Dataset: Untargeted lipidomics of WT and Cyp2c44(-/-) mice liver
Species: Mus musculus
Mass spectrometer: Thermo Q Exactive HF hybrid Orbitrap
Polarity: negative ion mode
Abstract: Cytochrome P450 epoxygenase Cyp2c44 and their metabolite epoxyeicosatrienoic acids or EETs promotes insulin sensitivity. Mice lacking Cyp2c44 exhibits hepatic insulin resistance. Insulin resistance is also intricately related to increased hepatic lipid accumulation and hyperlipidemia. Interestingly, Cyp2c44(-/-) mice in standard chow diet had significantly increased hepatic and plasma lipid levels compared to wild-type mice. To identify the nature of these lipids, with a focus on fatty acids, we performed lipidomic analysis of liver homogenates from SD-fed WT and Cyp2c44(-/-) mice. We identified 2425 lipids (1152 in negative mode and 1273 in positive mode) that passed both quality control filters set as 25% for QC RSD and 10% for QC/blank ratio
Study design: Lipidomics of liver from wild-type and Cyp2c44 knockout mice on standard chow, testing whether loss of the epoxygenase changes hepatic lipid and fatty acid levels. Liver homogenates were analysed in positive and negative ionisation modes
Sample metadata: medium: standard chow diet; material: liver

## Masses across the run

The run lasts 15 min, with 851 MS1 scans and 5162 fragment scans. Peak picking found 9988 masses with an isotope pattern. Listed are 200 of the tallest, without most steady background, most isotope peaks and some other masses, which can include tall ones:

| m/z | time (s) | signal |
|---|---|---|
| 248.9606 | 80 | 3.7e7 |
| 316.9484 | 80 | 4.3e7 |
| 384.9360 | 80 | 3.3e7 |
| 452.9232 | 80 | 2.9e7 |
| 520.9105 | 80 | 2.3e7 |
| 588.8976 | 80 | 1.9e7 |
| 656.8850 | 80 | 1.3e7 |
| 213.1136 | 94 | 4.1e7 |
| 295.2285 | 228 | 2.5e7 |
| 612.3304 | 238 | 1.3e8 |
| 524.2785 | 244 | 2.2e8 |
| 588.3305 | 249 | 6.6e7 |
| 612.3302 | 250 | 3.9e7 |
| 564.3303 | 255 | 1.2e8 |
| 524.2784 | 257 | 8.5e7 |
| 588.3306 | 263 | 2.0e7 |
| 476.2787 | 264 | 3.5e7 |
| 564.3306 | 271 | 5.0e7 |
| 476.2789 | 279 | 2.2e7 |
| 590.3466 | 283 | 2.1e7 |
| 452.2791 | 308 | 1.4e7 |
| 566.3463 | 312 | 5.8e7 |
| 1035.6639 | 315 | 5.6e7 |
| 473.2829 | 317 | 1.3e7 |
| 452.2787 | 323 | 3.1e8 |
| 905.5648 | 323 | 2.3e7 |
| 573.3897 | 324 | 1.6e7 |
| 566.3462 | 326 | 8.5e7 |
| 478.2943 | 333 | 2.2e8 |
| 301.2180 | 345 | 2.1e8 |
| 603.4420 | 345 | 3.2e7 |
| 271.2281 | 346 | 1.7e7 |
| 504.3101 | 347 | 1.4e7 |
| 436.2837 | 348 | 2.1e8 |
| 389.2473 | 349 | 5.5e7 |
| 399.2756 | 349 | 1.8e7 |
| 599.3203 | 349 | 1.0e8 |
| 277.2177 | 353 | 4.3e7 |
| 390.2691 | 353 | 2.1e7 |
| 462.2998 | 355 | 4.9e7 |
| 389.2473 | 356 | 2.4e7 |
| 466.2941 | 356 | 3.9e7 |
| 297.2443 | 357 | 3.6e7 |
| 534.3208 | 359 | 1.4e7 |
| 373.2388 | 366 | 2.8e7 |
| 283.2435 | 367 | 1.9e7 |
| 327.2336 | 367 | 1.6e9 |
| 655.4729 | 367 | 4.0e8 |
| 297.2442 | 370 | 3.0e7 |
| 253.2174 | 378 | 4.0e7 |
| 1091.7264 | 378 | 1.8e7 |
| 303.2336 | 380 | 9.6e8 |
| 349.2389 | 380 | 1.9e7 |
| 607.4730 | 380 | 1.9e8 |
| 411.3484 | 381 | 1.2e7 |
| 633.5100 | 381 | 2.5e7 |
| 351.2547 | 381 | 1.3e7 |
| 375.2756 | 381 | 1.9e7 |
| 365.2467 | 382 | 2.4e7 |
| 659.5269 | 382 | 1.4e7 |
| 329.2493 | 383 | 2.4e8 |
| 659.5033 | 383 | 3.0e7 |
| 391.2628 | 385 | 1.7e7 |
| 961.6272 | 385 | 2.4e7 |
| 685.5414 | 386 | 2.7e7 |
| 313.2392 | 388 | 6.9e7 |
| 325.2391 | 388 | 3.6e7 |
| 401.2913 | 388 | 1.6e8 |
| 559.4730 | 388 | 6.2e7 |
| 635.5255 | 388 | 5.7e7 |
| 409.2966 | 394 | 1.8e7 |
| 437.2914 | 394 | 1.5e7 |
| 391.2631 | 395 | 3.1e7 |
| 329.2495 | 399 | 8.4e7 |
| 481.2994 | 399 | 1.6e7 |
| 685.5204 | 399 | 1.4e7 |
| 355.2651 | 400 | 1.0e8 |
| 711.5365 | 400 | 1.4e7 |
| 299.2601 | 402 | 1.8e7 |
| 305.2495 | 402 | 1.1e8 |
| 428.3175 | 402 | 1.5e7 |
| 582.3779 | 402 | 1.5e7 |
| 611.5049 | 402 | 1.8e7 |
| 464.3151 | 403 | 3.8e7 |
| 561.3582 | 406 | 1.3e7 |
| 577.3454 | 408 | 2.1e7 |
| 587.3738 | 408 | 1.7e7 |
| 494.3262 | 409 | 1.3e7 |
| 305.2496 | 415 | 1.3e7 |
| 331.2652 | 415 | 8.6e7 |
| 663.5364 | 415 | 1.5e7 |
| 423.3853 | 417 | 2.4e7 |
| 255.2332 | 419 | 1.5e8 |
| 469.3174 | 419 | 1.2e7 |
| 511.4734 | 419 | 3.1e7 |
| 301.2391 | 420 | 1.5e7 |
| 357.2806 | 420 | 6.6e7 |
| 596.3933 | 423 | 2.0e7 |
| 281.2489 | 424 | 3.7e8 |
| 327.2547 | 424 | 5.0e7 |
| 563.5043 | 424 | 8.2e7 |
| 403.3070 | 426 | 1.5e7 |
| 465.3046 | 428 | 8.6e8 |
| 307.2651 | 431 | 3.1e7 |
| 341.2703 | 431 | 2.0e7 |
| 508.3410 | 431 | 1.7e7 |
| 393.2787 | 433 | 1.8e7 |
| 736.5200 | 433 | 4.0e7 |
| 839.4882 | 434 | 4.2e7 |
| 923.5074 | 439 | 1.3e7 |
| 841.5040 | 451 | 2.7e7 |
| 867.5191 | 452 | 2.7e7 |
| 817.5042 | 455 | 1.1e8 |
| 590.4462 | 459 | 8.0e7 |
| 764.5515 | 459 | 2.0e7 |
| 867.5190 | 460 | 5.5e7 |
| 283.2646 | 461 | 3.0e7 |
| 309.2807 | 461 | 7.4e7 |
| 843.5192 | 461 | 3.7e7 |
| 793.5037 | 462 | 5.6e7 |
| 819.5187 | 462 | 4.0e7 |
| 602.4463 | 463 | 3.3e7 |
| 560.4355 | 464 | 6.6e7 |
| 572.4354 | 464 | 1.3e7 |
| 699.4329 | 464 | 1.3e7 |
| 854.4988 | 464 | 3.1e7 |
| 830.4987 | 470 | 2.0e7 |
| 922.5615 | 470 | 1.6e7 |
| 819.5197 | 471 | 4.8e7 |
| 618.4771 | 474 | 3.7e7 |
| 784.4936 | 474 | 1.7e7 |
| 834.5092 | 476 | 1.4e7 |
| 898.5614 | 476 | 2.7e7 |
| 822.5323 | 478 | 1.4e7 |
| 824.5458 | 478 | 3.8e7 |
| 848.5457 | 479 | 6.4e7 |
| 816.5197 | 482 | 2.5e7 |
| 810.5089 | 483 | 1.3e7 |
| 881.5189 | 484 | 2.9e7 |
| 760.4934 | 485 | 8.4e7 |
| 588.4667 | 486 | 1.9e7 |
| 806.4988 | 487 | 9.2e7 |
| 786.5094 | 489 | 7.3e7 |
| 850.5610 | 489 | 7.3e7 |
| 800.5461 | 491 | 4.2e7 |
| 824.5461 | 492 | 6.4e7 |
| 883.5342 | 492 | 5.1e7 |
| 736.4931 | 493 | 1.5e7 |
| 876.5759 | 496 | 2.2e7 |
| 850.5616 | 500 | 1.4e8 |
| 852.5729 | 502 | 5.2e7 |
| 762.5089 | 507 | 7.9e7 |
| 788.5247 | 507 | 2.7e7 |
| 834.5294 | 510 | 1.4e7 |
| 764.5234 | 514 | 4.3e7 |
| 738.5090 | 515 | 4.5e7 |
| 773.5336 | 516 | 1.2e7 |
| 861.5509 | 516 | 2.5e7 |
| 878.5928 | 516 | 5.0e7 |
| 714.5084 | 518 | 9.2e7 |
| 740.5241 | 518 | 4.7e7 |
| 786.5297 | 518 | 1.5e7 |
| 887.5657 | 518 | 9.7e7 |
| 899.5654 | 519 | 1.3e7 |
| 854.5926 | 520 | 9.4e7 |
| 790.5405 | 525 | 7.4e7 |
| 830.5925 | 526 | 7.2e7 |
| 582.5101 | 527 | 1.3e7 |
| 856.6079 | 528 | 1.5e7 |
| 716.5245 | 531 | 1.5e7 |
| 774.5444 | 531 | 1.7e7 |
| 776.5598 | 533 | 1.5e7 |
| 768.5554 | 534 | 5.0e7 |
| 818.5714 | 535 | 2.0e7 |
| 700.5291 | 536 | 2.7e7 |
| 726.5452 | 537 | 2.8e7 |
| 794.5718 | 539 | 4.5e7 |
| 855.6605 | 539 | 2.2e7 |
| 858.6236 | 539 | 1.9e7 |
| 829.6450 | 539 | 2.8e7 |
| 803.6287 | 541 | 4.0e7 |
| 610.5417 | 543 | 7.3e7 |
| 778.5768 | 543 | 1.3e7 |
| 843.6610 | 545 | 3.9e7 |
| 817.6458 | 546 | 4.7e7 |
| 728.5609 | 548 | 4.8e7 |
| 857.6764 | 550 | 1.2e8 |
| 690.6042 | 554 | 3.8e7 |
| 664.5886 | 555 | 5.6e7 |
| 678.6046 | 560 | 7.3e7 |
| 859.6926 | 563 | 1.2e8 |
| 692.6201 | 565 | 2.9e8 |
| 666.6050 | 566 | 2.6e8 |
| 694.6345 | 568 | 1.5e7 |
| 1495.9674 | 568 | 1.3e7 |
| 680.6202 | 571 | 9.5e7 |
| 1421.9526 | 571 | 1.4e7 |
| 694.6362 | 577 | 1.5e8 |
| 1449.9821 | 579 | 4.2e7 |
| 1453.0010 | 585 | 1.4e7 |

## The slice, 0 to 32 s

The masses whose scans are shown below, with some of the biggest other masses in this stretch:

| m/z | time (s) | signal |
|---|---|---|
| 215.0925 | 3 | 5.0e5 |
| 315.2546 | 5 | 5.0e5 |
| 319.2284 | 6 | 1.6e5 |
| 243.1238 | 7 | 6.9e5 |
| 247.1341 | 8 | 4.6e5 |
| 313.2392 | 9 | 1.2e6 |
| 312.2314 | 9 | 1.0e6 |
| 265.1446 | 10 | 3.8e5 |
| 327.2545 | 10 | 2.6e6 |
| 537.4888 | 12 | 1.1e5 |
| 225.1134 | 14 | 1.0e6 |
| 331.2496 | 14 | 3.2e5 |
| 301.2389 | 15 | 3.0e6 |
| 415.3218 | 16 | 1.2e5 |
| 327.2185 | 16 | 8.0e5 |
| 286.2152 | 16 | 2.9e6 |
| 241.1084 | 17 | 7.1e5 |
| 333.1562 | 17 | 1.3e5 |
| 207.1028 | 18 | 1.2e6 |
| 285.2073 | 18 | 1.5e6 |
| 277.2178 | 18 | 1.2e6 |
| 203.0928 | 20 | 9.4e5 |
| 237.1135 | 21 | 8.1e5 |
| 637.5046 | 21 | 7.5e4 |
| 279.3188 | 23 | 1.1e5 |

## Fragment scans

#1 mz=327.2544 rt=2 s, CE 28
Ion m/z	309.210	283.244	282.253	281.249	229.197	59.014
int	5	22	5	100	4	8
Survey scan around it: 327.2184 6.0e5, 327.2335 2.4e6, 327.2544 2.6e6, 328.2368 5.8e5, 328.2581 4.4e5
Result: Ion formula C19H35O4-; adduct and structure open.
Fragment ions: 281.249 C18H33O2- loss of CH2O2 | 229.197 C17H25- | 59.014 C2H3O2-

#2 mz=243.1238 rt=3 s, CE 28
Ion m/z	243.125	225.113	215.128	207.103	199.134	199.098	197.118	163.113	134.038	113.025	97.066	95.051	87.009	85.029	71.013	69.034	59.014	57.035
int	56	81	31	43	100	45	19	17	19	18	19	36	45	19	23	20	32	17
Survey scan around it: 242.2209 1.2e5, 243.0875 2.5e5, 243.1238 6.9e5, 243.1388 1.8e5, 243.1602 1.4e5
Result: Ion formula C12H19O5-; adduct and structure open.
Fragment ions: 243.125 C12H19O5- precursor | 225.113 C12H17O4- loss of H2O | 207.103 C12H15O3- loss of 2 H2O | 199.134 C11H19O3- loss of CO2 | 199.098 C10H15O4- loss of C2H4O | 197.118 C11H17O3- loss of CH2O2 | 163.113 C11H15O- loss of CH4O4 | 113.025 C5H5O3- loss of C7H14O2 | 97.066 C6H9O- loss of C6H10O4 | 95.051 C6H7O- loss of C6H12O4 | 87.009 C3H3O3- loss of C9H16O2 | 85.029 C4H5O2- loss of C8H14O3 | 71.013 C3H3O2- loss of C9H16O3 | 69.034 C4H5O- loss of C8H14O4 | 59.014 C2H3O2- loss of C10H16O3 | 57.035 C3H5O- loss of C9H14O4

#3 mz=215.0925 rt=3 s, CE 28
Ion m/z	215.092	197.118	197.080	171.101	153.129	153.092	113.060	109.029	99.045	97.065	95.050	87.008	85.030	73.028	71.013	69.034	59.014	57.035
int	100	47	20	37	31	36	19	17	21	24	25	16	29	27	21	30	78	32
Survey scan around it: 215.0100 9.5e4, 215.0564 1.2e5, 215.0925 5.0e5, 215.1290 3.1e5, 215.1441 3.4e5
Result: Tentative composition C10H15O5-. The spectrum may be mixed.
Fragment ions: 215.092 C10H15O5- precursor | 153.092 C9H13O2- loss of CH2O3 | 113.060 C6H9O2- loss of C4H6O3 | 109.029 C6H5O2- loss of C4H10O3 | 99.045 C5H7O2- loss of C5H8O3 | 97.065 C6H9O- loss of C4H6O4 | 95.050 C6H7O- loss of C4H8O4 | 87.008 C3H3O3- loss of C7H12O2 | 85.030 C4H5O2- loss of C6H10O3 | 69.034 C4H5O- loss of C6H10O4 | 59.014 C2H3O2- loss of C8H12O3 | 57.035 C3H5O- loss of C7H10O4

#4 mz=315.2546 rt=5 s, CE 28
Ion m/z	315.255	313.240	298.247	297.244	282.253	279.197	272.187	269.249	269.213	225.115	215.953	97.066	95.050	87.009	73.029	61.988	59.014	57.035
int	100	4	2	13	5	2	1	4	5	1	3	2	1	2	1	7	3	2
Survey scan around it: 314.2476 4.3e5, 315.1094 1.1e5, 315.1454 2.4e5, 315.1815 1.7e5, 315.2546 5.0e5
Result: Ion formula C18H35O4-; adduct and structure open.
Fragment ions: 315.255 C18H35O4- precursor | 297.244 C18H33O3- loss of H2O | 269.249 C17H33O2- loss of CH2O2 | 269.213 C16H29O3- loss of C2H6O | 97.066 C6H9O- | 95.050 C6H7O- | 87.009 C3H3O3- | 73.029 C3H5O2- | 59.014 C2H3O2- | 57.035 C3H5O-

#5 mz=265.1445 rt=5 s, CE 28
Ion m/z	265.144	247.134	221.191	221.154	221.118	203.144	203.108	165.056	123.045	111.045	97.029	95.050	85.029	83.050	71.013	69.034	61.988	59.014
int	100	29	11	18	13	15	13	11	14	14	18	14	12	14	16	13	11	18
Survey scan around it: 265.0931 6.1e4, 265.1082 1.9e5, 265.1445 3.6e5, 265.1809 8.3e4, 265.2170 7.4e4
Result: Ion formula C15H21O4-; adduct and structure open.
Fragment ions: 265.144 C15H21O4- precursor | 247.134 C15H19O3- loss of H2O | 221.154 C14H21O2- loss of CO2 | 221.118 C13H17O3- loss of C2H4O | 203.144 C14H19O- loss of CH2O3 | 203.108 C13H15O2- loss of C2H6O2 | 165.056 C9H9O3- loss of C6H12O | 123.045 C7H7O2- loss of C8H14O2 | 111.045 C6H7O2- loss of C9H14O2 | 97.029 C5H5O2- loss of C10H16O2 | 95.050 C6H7O- loss of C9H14O3 | 85.029 C4H5O2- loss of C11H16O2 | 83.050 C5H7O- loss of C10H14O3 | 59.014 C2H3O2-

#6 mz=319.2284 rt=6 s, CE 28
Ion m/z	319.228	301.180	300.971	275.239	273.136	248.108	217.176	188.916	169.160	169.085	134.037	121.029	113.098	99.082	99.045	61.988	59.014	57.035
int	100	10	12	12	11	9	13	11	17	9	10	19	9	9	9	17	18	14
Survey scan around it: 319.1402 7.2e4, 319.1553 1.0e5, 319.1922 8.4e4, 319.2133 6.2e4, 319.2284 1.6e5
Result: Ion formula C20H31O3-; adduct and structure open.
Fragment ions: 319.228 C20H31O3- precursor | 275.239 C19H31O- loss of CO2 | 169.160 C11H21O- loss of C9H10O2 | 134.037 C8H6O2-• | 121.029 C7H5O2- loss of C13H26O | 113.098 C7H13O- | 99.082 C6H11O- | 99.045 C5H7O2- | 59.014 C2H3O2- | 57.035 C3H5O-

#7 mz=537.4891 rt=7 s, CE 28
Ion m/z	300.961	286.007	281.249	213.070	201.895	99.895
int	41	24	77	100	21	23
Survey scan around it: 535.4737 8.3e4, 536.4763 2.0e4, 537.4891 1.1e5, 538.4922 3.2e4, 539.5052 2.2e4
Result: Tentative composition C34H65O4-.

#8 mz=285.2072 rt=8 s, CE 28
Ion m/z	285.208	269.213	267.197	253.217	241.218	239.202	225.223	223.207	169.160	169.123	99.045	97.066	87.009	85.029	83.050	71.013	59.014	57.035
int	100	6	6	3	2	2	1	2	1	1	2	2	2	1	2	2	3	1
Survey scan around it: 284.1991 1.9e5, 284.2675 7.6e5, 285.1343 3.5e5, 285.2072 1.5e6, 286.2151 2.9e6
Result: Ion formula C16H29O4-; adduct and structure open.
Fragment ions: 285.208 C16H29O4- precursor | 267.197 C16H27O3- loss of H2O | 241.218 C15H29O2- loss of CO2 | 239.202 C15H27O2- loss of CH2O2 | 223.207 C15H27O- loss of CH2O3 | 169.160 C11H21O- loss of C5H8O3 | 169.123 C10H17O2- loss of C6H12O2 | 99.045 C5H7O2- loss of C11H22O2 | 97.066 C6H9O- loss of C10H20O3 | 87.009 C3H3O3- loss of C13H26O | 85.029 C4H5O2- | 83.050 C5H7O- | 71.013 C3H3O2- | 59.014 C2H3O2- | 57.035 C3H5O-

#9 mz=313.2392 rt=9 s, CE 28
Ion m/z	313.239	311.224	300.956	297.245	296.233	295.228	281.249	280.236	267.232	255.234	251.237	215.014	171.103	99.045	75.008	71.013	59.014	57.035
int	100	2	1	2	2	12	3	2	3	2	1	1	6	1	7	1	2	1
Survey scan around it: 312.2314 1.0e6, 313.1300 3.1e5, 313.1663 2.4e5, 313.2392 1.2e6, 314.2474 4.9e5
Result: Ion formula C18H33O4-; adduct and structure open. Class: Fatty Acyls.
Fragment ions: 313.239 C18H33O4- precursor | 295.228 C18H31O3- loss of H2O | 267.232 C17H31O2- loss of CH2O2 | 255.234 C16H31O2- loss of C2H2O2 | 171.103 C9H15O3- loss of C9H18O | 99.045 C5H7O2- | 75.008 C2H3O3- | 71.013 C3H3O2- | 59.014 C2H3O2- | 57.035 C3H5O-

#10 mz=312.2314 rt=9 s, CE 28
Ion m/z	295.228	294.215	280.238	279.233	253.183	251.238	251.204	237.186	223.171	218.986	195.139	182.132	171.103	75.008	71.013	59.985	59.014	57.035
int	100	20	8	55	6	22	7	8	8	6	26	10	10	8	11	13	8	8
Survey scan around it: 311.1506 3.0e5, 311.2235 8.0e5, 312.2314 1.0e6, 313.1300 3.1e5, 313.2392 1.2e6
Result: Fragments with one fitting formula: 59.014 C2H3O2-, 57.035 C3H5O-.

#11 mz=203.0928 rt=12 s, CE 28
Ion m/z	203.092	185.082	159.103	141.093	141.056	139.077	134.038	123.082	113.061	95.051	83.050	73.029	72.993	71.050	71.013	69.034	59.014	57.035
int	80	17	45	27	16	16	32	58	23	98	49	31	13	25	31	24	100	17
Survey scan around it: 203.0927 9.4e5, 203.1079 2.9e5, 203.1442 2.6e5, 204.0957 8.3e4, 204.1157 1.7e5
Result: Ion formula C9H15O5-; adduct and structure open.
Fragment ions: 203.092 C9H15O5- precursor | 185.082 C9H13O4- loss of H2O | 159.103 C8H15O3- loss of CO2 | 141.093 C8H13O2- loss of CH2O3 | 141.056 C7H9O3- loss of C2H6O2 | 139.077 C8H11O2- loss of CH2O2 + H2O | 134.038 C8H6O2-• | 123.082 C8H11O- loss of CH4O4 | 113.061 C6H9O2- loss of C3H6O3 | 95.051 C6H7O- loss of C3H8O4 | 83.050 C5H7O- loss of C4H8O4 | 73.029 C3H5O2- loss of C6H10O3 | 72.993 C2HO3- loss of C7H14O2 | 71.050 C4H7O- loss of C5H8O4 | 71.013 C3H3O2- loss of C6H12O3 | 69.034 C4H5O- loss of C5H10O4 | 59.014 C2H3O2- loss of C7H12O3 | 57.035 C3H5O- loss of C6H10O4

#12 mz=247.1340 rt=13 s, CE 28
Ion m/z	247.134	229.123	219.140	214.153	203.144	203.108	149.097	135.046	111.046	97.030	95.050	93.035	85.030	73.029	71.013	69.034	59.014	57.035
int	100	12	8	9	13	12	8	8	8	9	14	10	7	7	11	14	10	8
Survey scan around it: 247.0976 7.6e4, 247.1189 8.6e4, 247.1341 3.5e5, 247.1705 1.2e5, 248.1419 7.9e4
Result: Tentative composition C15H19O3-. The spectrum may be mixed.
Fragment ions: 247.134 C15H19O3- precursor | 229.123 C15H17O2- loss of H2O | 219.140 C14H19O2- loss of CO | 203.144 C14H19O- loss of CO2 | 203.108 C13H15O2- loss of C2H4O | 149.097 C10H13O- loss of C5H6O2 | 135.046 C8H7O2- loss of C7H12O | 111.046 C6H7O2- loss of C9H12O | 97.030 C5H5O2- loss of C10H14O | 95.050 C6H7O- loss of C9H12O2 | 93.035 C6H5O- loss of C9H14O2 | 85.030 C4H5O2- loss of C11H14O | 73.029 C3H5O2- loss of C12H14O | 71.013 C3H3O2- loss of C12H16O | 69.034 C4H5O- loss of C11H14O2 | 59.014 C2H3O2- loss of C13H16O | 57.035 C3H5O- loss of C12H14O2

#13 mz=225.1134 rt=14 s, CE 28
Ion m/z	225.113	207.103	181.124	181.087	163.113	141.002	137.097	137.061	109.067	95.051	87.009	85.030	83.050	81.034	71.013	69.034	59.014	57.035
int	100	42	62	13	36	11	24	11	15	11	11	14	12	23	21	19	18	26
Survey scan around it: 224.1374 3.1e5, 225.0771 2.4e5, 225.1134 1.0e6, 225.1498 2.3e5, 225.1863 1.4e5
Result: Ion formula C12H17O4-; adduct and structure open.
Fragment ions: 225.113 C12H17O4- precursor | 207.103 C12H15O3- loss of H2O | 181.124 C11H17O2- loss of CO2 | 181.087 C10H13O3- loss of C2H4O | 163.113 C11H15O- loss of CH2O3 | 137.097 C9H13O- loss of C3H4O3 | 137.061 C8H9O2- loss of C4H8O2 | 109.067 C7H9O- loss of C5H8O3 | 95.051 C6H7O- loss of C6H10O3 | 87.009 C3H3O3- loss of C9H14O | 85.030 C4H5O2- loss of C8H12O2 | 83.050 C5H7O- loss of C7H10O3 | 81.034 C5H5O- loss of C7H12O3 | 71.013 C3H3O2- loss of C9H14O2 | 69.034 C4H5O- loss of C8H12O3 | 59.014 C2H3O2- loss of C10H14O2 | 57.035 C3H5O- loss of C9H12O3

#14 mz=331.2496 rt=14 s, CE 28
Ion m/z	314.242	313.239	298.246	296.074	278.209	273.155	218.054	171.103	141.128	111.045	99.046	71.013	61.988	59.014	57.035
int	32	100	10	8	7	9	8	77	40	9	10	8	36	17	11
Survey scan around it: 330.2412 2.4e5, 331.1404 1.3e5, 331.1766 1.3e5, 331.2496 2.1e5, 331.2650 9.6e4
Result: Ion formula C18H35O5-; adduct and structure open. Class: Fatty Acyls.
Fragment ions: 313.239 C18H33O4- loss of H2O | 171.103 C9H15O3- loss of C9H20O2 | 141.128 C9H17O- loss of C9H18O4 | 111.045 C6H7O2- | 99.046 C5H7O2- | 71.013 C3H3O2- | 59.014 C2H3O2- | 57.035 C3H5O-

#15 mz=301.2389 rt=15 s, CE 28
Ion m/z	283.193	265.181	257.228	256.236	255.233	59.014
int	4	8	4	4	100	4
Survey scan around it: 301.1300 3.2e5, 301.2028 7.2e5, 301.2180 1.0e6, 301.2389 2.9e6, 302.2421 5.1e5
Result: Ion formula C17H33O4-; adduct and structure open.
Fragment ions: 255.233 C16H31O2- loss of CH2O2 | 59.014 C2H3O2-

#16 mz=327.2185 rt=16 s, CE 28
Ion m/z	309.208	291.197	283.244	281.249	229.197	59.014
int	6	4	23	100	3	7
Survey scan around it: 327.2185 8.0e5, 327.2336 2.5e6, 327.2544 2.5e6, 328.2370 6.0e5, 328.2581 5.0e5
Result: Tentative composition C18H31O5-. The call may need more than this one scan. Much of the strong signal is not assigned to this ion. The spectrum may be mixed.

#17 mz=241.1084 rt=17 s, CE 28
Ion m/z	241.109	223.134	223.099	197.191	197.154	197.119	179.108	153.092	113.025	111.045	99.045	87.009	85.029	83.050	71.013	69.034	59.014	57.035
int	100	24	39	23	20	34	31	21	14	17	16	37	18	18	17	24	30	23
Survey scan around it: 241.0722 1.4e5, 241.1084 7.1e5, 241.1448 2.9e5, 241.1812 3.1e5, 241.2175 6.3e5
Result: Likely formula C12H18O5 ([M-H]-, ion C12H17O5-). The spectrum may be mixed.
Fragment ions: 241.109 C12H17O5- precursor | 223.099 C12H15O4- loss of H2O | 197.119 C11H17O3- loss of CO2 | 179.108 C11H15O2- loss of CH2O3 | 153.092 C9H13O2- loss of C3H4O3 | 113.025 C5H5O3- loss of C7H12O2 | 111.045 C6H7O2- loss of C6H10O3 | 99.045 C5H7O2- loss of C7H10O3 | 87.009 C3H3O3- loss of C9H14O2 | 85.029 C4H5O2- loss of C8H12O3 | 83.050 C5H7O- loss of C7H10O4 | 71.013 C3H3O2- loss of C9H14O3 | 69.034 C4H5O- loss of C8H12O4 | 59.014 C2H3O2- loss of C10H14O3 | 57.035 C3H5O- loss of C9H12O4

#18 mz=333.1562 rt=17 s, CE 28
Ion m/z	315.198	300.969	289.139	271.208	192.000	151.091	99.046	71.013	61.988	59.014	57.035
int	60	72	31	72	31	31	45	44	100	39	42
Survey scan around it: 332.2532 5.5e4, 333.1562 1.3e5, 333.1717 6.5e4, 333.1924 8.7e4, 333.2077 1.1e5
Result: Tentative composition C15H25O8-. Another ion of the same compound would help confirm this. The spectrum may be mixed.

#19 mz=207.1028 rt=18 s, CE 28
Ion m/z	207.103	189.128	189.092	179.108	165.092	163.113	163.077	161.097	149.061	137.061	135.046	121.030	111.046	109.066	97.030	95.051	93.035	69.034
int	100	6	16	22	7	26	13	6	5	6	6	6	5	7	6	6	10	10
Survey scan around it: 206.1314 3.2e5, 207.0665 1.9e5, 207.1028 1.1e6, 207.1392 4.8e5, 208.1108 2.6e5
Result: Ion formula C12H15O3-; adduct and structure open.
Fragment ions: 207.103 C12H15O3- precursor | 189.092 C12H13O2- loss of H2O | 179.108 C11H15O2- loss of CO | 165.092 C10H13O2- loss of C2H2O | 163.113 C11H15O- loss of CO2 | 163.077 C10H11O2- loss of C2H4O | 161.097 C11H13O- loss of CH2O2 | 149.061 C9H9O2- loss of C3H6O | 137.061 C8H9O2- loss of C4H6O | 135.046 C8H7O2- loss of C4H8O | 121.030 C7H5O2- loss of C5H10O | 111.046 C6H7O2- loss of C6H8O | 109.066 C7H9O- loss of C5H6O2 | 97.030 C5H5O2- loss of C7H10O | 95.051 C6H7O- loss of C6H8O2 | 93.035 C6H5O- loss of C6H10O2 | 69.034 C4H5O- loss of C8H10O2

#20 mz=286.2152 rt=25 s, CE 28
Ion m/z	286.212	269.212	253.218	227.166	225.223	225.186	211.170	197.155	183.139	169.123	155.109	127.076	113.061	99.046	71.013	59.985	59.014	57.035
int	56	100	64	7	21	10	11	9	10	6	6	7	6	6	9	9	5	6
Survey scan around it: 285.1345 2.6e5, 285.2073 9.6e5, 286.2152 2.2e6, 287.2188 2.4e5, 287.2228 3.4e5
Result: Reads as magnesium adduct ion (MgC18H30O-).

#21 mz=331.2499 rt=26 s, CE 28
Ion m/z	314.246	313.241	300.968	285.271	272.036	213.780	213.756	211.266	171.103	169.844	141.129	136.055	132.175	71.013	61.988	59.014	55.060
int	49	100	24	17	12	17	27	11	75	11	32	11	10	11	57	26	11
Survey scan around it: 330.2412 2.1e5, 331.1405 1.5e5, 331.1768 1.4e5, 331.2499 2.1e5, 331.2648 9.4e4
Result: Tentative composition C18H35O5-. Another ion of the same compound would help confirm this. The spectrum may be mixed.

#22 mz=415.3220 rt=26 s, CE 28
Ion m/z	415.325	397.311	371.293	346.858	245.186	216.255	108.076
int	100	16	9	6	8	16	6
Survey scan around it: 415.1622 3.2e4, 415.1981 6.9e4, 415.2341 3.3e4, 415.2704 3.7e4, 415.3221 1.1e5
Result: Likely formula C27H44O3 ([M-H]-, ion C27H43O3-). The spectrum may be mixed.

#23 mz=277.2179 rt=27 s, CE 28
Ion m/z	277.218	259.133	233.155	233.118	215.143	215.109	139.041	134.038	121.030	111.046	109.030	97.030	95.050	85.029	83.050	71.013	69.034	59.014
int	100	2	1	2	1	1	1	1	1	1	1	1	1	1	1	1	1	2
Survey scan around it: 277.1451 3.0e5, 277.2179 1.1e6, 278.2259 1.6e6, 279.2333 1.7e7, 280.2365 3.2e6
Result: Likely formula C18H30O2 ([M-H]-, ion C18H29O2-).
Fragment ions: 277.218 C18H29O2- precursor | 233.155 C15H21O2- loss of C3H8 | 121.030 C7H5O2- loss of C11H24 | 111.046 C6H7O2- loss of C12H22 | 109.030 C6H5O2- loss of C12H24 | 97.030 C5H5O2- loss of C13H24 | 95.050 C6H7O- loss of C12H22O | 85.029 C4H5O2- loss of C14H24 | 83.050 C5H7O- loss of C13H22O | 71.013 C3H3O2- | 69.034 C4H5O- | 59.014 C2H3O2-

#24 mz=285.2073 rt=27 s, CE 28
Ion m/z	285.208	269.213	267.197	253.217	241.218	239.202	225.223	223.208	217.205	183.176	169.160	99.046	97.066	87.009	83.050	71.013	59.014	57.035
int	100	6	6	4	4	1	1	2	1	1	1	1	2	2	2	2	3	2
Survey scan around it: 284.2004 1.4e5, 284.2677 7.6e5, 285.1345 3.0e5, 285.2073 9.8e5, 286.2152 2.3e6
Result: Ion formula C16H29O4-; adduct and structure open.
Fragment ions: 285.208 C16H29O4- precursor | 267.197 C16H27O3- loss of H2O | 241.218 C15H29O2- loss of CO2 | 239.202 C15H27O2- loss of CH2O2 | 183.176 C12H23O- loss of C4H6O3 | 169.160 C11H21O- loss of C5H8O3 | 99.046 C5H7O2- loss of C11H22O2 | 97.066 C6H9O- loss of C10H20O3 | 87.009 C3H3O3- loss of C13H26O | 83.050 C5H7O- | 71.013 C3H3O2- | 59.014 C2H3O2- | 57.035 C3H5O-

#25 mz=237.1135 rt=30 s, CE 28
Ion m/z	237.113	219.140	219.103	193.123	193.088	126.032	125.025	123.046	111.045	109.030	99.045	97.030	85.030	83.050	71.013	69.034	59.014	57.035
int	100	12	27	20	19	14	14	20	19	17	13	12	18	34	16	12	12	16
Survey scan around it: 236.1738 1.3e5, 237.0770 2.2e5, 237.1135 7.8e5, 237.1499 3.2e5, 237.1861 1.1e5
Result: Ion formula C13H17O4-; adduct and structure open.
Fragment ions: 237.113 C13H17O4- precursor | 219.103 C13H15O3- loss of H2O | 193.123 C12H17O2- loss of CO2 | 193.088 C11H13O3- loss of C2H4O | 126.032 C6H6O3-• | 125.025 C6H5O3- loss of C7H12O | 123.046 C7H7O2- loss of C6H10O2 | 111.045 C6H7O2- loss of C7H10O2 | 109.030 C6H5O2- loss of C7H12O2 | 99.045 C5H7O2- loss of C8H10O2 | 97.030 C5H5O2- loss of C8H12O2 | 85.030 C4H5O2- loss of C9H12O2 | 83.050 C5H7O- loss of C8H10O3 | 71.013 C3H3O2- loss of C10H14O2 | 69.034 C4H5O- loss of C9H12O3 | 59.014 C2H3O2- loss of C11H14O2 | 57.035 C3H5O- loss of C10H12O3

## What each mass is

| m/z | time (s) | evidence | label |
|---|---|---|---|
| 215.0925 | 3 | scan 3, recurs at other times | tentatively C10H15O5- (the spectrum may be mixed) (perhaps background, or a peak's tail) |
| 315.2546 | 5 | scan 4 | C18H35O4- |
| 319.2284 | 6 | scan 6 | C20H31O3- |
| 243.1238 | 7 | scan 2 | C12H19O5- |
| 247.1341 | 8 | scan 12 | tentatively C15H19O3- (the spectrum may be mixed) |
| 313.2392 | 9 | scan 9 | C18H33O4- |
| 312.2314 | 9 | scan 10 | unknown |
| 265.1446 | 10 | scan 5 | C15H21O4- |
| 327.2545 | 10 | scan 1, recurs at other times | C19H35O4- (perhaps background, or a peak's tail) |
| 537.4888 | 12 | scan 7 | tentatively C34H65O4- |
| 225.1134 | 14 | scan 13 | C12H17O4- |
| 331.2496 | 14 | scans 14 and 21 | C18H35O5- |
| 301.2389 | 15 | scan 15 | C17H33O4- |
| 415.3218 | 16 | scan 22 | probably C27H44O3 [M-H]- (the spectrum may be mixed) |
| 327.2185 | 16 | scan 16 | tentatively C18H31O5- (the spectrum may be mixed) |
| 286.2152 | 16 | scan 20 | probably a magnesium adduct ion |
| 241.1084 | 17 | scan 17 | probably C12H18O5 [M-H]- (the spectrum may be mixed) |
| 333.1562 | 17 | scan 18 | tentatively C15H25O8- (the spectrum may be mixed) |
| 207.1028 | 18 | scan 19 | C12H15O3- |
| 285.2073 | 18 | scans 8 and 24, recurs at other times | C16H29O4- (perhaps background, or a peak's tail) |
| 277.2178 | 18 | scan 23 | probably C18H30O2 [M-H]- |
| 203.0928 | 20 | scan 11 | C9H15O5- |
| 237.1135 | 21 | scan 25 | C13H17O4- |
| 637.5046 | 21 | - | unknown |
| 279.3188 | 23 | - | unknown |